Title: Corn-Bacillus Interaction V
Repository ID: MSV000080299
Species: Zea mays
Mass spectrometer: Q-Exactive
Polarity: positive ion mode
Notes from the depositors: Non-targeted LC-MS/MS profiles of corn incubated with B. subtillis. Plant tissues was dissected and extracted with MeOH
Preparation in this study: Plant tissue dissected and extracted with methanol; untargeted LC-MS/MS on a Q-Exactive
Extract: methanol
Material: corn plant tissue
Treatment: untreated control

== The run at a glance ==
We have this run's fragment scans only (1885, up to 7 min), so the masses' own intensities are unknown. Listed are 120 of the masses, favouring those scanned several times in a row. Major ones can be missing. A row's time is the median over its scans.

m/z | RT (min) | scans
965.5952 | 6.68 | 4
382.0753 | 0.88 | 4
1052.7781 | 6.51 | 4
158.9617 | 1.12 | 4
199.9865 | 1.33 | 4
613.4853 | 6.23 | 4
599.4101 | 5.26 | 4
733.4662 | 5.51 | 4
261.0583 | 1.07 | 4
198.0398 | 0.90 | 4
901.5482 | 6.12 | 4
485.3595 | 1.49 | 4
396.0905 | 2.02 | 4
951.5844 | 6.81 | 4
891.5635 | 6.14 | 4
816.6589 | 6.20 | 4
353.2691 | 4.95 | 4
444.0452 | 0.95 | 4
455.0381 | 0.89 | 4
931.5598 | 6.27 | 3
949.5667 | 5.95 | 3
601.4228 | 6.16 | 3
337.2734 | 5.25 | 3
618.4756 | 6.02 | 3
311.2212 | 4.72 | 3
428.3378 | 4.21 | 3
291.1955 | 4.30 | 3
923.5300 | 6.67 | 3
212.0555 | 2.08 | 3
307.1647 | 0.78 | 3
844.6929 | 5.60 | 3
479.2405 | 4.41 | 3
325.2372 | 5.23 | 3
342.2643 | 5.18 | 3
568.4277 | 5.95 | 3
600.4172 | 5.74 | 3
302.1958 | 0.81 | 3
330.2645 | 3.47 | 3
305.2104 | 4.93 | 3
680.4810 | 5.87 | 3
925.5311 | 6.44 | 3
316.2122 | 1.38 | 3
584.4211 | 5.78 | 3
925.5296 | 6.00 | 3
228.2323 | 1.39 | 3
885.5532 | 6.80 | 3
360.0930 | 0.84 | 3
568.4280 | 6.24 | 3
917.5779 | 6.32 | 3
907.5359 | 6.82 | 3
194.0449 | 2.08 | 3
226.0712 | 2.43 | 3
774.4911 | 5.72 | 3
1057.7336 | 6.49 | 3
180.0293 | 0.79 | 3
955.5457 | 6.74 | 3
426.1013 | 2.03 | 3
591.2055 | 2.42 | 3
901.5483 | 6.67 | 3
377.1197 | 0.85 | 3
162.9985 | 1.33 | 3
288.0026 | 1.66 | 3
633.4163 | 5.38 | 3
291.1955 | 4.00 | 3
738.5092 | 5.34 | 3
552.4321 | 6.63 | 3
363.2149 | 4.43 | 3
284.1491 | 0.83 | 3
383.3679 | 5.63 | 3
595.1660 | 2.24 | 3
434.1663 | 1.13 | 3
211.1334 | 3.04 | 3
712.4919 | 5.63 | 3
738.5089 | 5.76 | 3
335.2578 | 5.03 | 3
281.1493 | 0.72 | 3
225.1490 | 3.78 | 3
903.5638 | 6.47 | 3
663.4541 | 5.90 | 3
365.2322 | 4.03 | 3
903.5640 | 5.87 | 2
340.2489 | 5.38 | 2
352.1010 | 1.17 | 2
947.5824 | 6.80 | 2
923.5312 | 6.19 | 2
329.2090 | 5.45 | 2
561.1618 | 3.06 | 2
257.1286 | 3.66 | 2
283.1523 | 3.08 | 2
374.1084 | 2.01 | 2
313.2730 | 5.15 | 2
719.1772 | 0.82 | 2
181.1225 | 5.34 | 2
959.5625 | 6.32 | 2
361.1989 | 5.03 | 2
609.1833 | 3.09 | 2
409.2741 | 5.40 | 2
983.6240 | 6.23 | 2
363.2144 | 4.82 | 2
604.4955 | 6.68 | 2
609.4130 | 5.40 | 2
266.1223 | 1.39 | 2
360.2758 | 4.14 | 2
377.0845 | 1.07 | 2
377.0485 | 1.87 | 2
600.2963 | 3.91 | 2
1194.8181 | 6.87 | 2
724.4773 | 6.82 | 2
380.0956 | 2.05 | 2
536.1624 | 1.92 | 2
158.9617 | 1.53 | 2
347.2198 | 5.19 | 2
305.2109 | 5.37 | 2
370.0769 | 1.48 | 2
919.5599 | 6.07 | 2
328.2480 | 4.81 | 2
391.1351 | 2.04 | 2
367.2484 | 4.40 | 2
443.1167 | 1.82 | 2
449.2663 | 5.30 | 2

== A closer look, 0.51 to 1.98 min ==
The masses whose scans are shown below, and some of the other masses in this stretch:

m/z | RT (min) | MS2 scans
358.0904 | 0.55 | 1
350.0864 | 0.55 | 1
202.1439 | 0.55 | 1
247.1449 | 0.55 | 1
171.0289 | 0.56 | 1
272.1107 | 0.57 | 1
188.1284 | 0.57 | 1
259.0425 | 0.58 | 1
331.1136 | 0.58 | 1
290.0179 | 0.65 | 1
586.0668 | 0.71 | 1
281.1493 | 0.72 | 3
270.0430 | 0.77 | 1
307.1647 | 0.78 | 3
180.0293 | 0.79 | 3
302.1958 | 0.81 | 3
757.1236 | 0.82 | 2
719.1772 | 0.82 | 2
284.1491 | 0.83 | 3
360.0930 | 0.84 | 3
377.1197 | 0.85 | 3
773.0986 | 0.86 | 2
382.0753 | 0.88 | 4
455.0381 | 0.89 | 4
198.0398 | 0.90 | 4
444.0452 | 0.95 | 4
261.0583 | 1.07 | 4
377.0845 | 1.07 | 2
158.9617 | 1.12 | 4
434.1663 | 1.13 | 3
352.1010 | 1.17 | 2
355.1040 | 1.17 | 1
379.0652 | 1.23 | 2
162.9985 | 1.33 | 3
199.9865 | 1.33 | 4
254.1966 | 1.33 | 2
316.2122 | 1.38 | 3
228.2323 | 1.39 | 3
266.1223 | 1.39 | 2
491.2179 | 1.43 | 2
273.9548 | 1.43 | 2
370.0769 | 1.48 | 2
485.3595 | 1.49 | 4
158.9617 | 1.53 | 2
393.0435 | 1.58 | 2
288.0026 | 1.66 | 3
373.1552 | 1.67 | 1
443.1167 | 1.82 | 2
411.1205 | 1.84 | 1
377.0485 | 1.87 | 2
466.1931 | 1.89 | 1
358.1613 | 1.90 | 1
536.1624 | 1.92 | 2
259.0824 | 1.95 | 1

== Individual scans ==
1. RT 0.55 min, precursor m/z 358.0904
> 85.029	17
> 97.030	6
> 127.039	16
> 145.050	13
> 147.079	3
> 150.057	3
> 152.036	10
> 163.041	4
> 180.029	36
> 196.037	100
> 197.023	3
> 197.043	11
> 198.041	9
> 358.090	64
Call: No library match. No formula scored well. Neutral losses: C6H10O5 to 196.037. By mass alone: 127.039 C6H7O3+, 85.029 C4H5O2+.

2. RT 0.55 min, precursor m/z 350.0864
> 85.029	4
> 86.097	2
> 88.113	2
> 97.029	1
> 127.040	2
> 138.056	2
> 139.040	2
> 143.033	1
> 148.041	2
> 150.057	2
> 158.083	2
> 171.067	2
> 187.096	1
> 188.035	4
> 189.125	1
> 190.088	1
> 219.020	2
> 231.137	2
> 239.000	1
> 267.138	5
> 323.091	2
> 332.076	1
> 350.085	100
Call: The ion is C14H17NNaO8+. This ion alone may not settle the call.

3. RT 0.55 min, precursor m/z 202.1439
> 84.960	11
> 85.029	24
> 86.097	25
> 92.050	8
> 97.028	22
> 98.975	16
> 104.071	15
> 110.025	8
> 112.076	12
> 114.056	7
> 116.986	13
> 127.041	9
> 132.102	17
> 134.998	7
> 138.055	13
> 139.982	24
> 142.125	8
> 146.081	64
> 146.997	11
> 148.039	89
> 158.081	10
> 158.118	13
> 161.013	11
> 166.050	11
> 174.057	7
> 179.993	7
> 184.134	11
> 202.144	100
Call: The ion is C10H20NO3+.
Annotated peaks: 202.144 C10H20NO3+ precursor | 184.134 C10H18NO2+ loss of H2O | 158.118 C8H16NO2+ loss of C2H4O | 158.081 C7H12NO3+ loss of C3H8 | 146.081 C6H12NO3+ loss of C4H8 | 132.102 C6H14NO2+ loss of C4H6O | 112.076 C6H10NO+ loss of C4H10O2 | 104.071 C4H10NO2+ loss of C6H10O | 97.028 C5H5O2+ | 92.050 C6H6N+ | 86.097 C5H12N+ loss of C5H8O3 | 85.029 C4H5O2+ loss of C6H15NO

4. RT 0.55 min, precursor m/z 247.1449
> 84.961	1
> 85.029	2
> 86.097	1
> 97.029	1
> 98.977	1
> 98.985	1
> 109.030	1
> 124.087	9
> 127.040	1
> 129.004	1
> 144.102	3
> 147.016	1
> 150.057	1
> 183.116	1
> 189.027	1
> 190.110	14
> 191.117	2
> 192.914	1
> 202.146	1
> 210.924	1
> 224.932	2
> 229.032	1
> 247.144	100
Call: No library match. No formula scored well. By mass alone: 124.087 C6H10N3+.

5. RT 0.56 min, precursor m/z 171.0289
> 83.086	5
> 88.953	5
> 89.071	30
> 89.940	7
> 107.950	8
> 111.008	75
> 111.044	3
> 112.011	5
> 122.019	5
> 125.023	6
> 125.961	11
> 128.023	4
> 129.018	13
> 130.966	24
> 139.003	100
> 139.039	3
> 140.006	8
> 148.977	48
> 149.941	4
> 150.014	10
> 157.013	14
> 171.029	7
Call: Likely formula C7H6O5 ([M+H]+, ion C7H7O5+).
Annotated peaks: 171.029 C7H7O5+ precursor | 157.013 C6H5O5+ loss of CH2 | 129.018 C5H5O4+ loss of C2H2O | 125.023 C6H5O3+ loss of CH2O2 | 111.008 C5H3O3+ loss of C2H4O2
Chance of each structure for C7H6O5 [M+H]+: methyl 2-(2,5-dioxofuran-3-yl)acetate, COC(=O)CC1=CC(=O)OC1=O: 0.35 | not listed: 0.65

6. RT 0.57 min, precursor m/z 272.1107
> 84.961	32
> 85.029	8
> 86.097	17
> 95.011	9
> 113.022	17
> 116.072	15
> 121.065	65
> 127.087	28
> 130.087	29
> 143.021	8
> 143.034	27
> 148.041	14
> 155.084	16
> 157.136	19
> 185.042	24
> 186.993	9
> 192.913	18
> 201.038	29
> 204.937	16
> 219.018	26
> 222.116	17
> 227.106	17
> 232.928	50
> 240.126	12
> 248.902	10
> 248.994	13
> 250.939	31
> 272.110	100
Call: Best ion formula, uncertain: C10H19NNaO6+. This ion alone may not settle the call.

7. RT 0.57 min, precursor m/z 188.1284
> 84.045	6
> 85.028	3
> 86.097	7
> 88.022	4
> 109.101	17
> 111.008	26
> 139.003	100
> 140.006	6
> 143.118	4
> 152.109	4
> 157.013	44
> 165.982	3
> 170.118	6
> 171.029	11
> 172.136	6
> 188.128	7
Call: Best ion formula, uncertain: C9H18NO3+. May be an in-source fragment. Some main peaks are unassigned, so the spectrum may be mixed.

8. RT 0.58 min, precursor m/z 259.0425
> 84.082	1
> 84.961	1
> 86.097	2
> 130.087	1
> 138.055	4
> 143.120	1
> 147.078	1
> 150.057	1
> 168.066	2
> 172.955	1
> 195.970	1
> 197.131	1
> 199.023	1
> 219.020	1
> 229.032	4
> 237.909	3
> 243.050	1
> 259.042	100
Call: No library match. No formula scored well. Neutral losses: CH2O to 229.032. By mass alone: 138.055 C7H8NO2+.

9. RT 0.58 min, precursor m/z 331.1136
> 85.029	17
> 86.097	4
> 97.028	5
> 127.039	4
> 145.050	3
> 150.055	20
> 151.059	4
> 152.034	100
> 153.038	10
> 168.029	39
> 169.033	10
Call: Likely formula C13H15NO8 ([M+NH4]+, ion C13H19N2O8+).
Annotated peaks: 168.029 C7H6NO4+ loss of C6H13NO4 | 152.034 C7H6NO3+ loss of C6H13NO5 | 150.055 C8H8NO2+ loss of C5H11NO6 | 97.028 C5H5O2+ | 86.097 C5H12N+ | 85.029 C4H5O2+

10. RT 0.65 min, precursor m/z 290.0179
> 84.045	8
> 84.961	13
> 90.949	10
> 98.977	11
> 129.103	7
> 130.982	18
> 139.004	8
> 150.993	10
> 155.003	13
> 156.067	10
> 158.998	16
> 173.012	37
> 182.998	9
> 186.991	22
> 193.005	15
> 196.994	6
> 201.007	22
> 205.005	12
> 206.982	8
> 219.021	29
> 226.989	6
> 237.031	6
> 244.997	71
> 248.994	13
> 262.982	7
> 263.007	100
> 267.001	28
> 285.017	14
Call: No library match. No formula scored well. Neutral losses: HCN to 263.007, CH3NO to 244.997. By mass alone: 84.045 C4H6NO+.

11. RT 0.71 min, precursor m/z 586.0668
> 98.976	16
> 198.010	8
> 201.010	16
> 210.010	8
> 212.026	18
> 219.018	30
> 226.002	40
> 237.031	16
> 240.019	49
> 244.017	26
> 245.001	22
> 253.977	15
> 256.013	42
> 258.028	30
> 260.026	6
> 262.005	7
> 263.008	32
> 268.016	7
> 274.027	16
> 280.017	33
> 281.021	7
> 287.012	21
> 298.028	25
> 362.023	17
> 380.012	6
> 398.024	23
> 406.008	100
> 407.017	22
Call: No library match. No formula scored well.

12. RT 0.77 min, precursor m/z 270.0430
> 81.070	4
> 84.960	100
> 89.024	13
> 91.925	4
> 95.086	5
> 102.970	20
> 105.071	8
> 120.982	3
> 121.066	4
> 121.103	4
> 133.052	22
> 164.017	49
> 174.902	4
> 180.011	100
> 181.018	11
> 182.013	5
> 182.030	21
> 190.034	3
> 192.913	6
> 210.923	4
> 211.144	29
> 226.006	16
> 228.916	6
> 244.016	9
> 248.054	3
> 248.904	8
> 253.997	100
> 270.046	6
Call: Likely calcium adduct ion: CaC5H16N3O5S+.

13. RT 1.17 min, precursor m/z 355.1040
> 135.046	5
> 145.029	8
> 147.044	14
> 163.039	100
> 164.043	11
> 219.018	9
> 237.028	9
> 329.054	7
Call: Tentatively Chlorogenic Acid, O=C(C=Cc1ccc(O)c(O)c1)OC1CC(O)(C(=O)O)CC(O)C1O (C16H18O9, [M+H]+).
Annotated peaks: 163.039 C9H7O3+ loss of C7H12O6 | 147.044 C9H7O2+ | 145.029 C9H5O2+
Chance of each structure for C16H18O9 [M+H]+: Chlorogenic Acid, O=C(C=Cc1ccc(O)c(O)c1)OC1CC(O)(C(=O)O)CC(O)C1O: 0.55 | Cryptochlorogenic acid, O=C(C=Cc1ccc(O)c(O)c1)OC1C(O)CC(O)(C(=O)O)CC1O: 0.05 | 1-Caffeoylquinic acid, O=C(C=Cc1ccc(O)c(O)c1)OC1(C(=O)O)CC(O)C(O)C(O)C1: 0.04 | not listed: 0.36

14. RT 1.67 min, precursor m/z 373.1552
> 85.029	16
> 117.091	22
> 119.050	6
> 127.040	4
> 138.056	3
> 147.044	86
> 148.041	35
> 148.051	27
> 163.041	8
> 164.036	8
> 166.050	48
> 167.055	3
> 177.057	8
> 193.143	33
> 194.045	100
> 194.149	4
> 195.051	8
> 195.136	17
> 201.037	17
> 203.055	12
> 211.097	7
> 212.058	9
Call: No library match. No formula scored well. By mass alone: 117.091 C6H13O2+, 85.029 C4H5O2+.

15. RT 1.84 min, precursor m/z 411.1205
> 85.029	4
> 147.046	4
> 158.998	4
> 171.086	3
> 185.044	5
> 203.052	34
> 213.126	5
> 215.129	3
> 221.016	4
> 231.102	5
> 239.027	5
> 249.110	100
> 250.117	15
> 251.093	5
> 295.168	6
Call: Best ion formula, uncertain: C16H24N2NaO7S+. This ion alone may not settle the call.
Annotated peaks: 249.110 C12H18NaO4+ loss of C4H6N2O3S | 213.126 C13H18NaO+ loss of C3H6N2O6S | 185.044 C8H9O5+

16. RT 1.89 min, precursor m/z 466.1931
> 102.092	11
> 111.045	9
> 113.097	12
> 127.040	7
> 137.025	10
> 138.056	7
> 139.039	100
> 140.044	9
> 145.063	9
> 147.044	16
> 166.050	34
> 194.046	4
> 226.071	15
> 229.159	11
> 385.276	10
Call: Best ion formula, uncertain: C19H32NO12+.
Annotated peaks: 229.159 C16H21O+ | 226.071 C10H12NO5+ | 166.050 C8H8NO3+ | 147.044 C9H7O2+ | 139.039 C7H7O3+

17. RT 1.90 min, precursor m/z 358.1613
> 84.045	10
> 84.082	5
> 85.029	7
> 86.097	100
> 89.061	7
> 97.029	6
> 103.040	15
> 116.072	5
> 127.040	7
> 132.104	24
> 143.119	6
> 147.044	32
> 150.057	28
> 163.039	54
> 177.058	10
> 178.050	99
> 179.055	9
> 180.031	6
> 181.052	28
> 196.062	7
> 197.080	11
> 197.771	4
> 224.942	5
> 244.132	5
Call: Likely formula C15H23N3O7 ([M+H]+, ion C15H24N3O7+). This scan alone may not settle the call.
Annotated peaks: 197.080 C8H11N3O3+• | 181.052 C12H7NO+• | 178.050 C9H8NO3+ loss of C6H16N2O4 | 177.058 C13H7N+• | 163.039 C9H7O3+ loss of C6H17N3O4 | 147.044 C9H7O2+ | 127.040 C6H7O3+ | 103.040 C4H7O3+ | 89.061 C4H9O2+ | 86.097 C5H12N+ | 85.029 C4H5O2+ | 84.045 C4H6NO+
Chance of each structure for C15H23N3O7 [M+H]+: CCC(C)C(NC(=O)C(CC(=O)O)NC(=O)C1CCC(=O)N1)C(=O)O (in silico): 0.12 | not listed: 0.88

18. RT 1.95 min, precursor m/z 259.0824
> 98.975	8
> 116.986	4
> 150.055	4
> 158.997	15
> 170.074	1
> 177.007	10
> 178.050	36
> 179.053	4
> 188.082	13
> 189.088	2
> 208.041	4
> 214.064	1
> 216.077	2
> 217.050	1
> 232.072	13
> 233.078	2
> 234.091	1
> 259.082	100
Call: Likely formula C12H10N4O3 ([M+H]+, ion C12H11N4O3+). Class: Pteridines and derivatives. This scan alone may not settle the call.
Annotated peaks: 259.082 C12H11N4O3+ precursor | 232.072 C11H10N3O3+ loss of HCN | 216.077 C11H10N3O2+ loss of HNCO | 188.082 C10H10N3O+ loss of C2HNO2 | 178.050 C9H8NO3+ loss of C3H3N3 | 150.055 C8H8NO2+ loss of C4H3N3O
Chance of each structure for C12H10N4O3 [M+H]+: 8-methoxy-7-methyl-1H-benzo[g]pteridine-2,4-dione, COc1cc2nc3[nH]c(=O)[nH]c(=O)c3nc2cc1C: 0.09 | 11-hydroxylumichrome, Cc1cc2nc3[nH]c(=O)[nH]c(=O)c3nc2cc1CO: 0.06 | not listed: 0.85

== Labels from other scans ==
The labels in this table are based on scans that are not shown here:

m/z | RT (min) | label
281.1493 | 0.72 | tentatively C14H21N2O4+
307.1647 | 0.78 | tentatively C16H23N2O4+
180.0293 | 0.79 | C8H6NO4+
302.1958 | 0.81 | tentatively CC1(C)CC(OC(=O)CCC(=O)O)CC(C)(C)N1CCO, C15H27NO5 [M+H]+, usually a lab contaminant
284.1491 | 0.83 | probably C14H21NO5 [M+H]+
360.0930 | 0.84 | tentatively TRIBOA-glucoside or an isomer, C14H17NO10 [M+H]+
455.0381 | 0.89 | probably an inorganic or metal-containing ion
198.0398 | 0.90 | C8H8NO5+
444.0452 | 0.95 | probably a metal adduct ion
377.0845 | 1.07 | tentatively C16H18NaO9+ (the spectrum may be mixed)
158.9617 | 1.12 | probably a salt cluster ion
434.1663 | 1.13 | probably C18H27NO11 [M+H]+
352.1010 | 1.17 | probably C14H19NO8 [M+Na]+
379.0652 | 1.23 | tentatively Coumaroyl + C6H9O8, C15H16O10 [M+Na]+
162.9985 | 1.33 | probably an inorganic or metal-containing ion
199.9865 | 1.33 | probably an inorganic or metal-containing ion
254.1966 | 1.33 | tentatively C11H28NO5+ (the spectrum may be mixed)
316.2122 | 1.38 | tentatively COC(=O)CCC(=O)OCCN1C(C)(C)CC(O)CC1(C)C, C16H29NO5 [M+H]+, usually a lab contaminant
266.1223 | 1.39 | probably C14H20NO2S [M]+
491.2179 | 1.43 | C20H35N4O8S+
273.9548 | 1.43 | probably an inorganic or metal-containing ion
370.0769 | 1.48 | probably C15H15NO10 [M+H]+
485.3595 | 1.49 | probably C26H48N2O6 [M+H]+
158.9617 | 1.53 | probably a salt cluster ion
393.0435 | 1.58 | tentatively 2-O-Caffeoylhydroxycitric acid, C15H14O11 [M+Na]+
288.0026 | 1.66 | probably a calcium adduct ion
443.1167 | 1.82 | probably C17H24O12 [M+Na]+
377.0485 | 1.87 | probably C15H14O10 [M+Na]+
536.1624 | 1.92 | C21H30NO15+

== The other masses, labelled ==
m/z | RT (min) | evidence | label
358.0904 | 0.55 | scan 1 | not assigned
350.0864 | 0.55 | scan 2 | probably C14H17NNaO8+
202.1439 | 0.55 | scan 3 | C10H20NO3+
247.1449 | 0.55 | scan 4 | not assigned
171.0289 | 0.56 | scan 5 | probably C7H6O5 [M+H]+
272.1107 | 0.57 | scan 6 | tentatively C10H19NNaO6+
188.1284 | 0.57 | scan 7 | tentatively C9H18NO3+ (the spectrum may be mixed)
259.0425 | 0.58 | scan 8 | not assigned
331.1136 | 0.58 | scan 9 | probably C13H15NO8 [M+NH4]+
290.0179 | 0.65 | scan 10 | not assigned
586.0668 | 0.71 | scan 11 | not assigned
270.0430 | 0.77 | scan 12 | probably a calcium adduct ion
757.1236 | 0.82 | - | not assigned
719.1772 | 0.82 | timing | probably [2M+H]+ of the molecule that gives 360.0930 (tentatively TRIBOA-glucoside or an isomer)
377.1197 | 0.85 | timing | probably [M+NH4]+ of the molecule that gives 360.0930 (tentatively TRIBOA-glucoside or an isomer)
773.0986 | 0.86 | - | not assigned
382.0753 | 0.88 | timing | probably [M+Na]+ of the molecule that gives 360.0930 (tentatively TRIBOA-glucoside or an isomer)
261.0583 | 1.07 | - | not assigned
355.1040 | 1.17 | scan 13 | tentatively Chlorogenic Acid, C16H18O9 [M+H]+
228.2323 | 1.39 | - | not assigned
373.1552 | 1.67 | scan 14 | not assigned
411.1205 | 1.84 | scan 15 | tentatively C16H24N2NaO7S+
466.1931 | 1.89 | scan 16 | tentatively C19H32NO12+
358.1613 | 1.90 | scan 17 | probably C15H23N3O7 [M+H]+
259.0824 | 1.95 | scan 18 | probably C12H10N4O3 [M+H]+

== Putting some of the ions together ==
- At 0.84 min, 4 masses probably come from one molecule, tentatively TRIBOA-glucoside or an isomer (C14H17NO10): 360.0930 [M+H]+, 382.0753 [M+Na]+, 377.1197 [M+NH4]+ and 719.1772 [2M+H]+.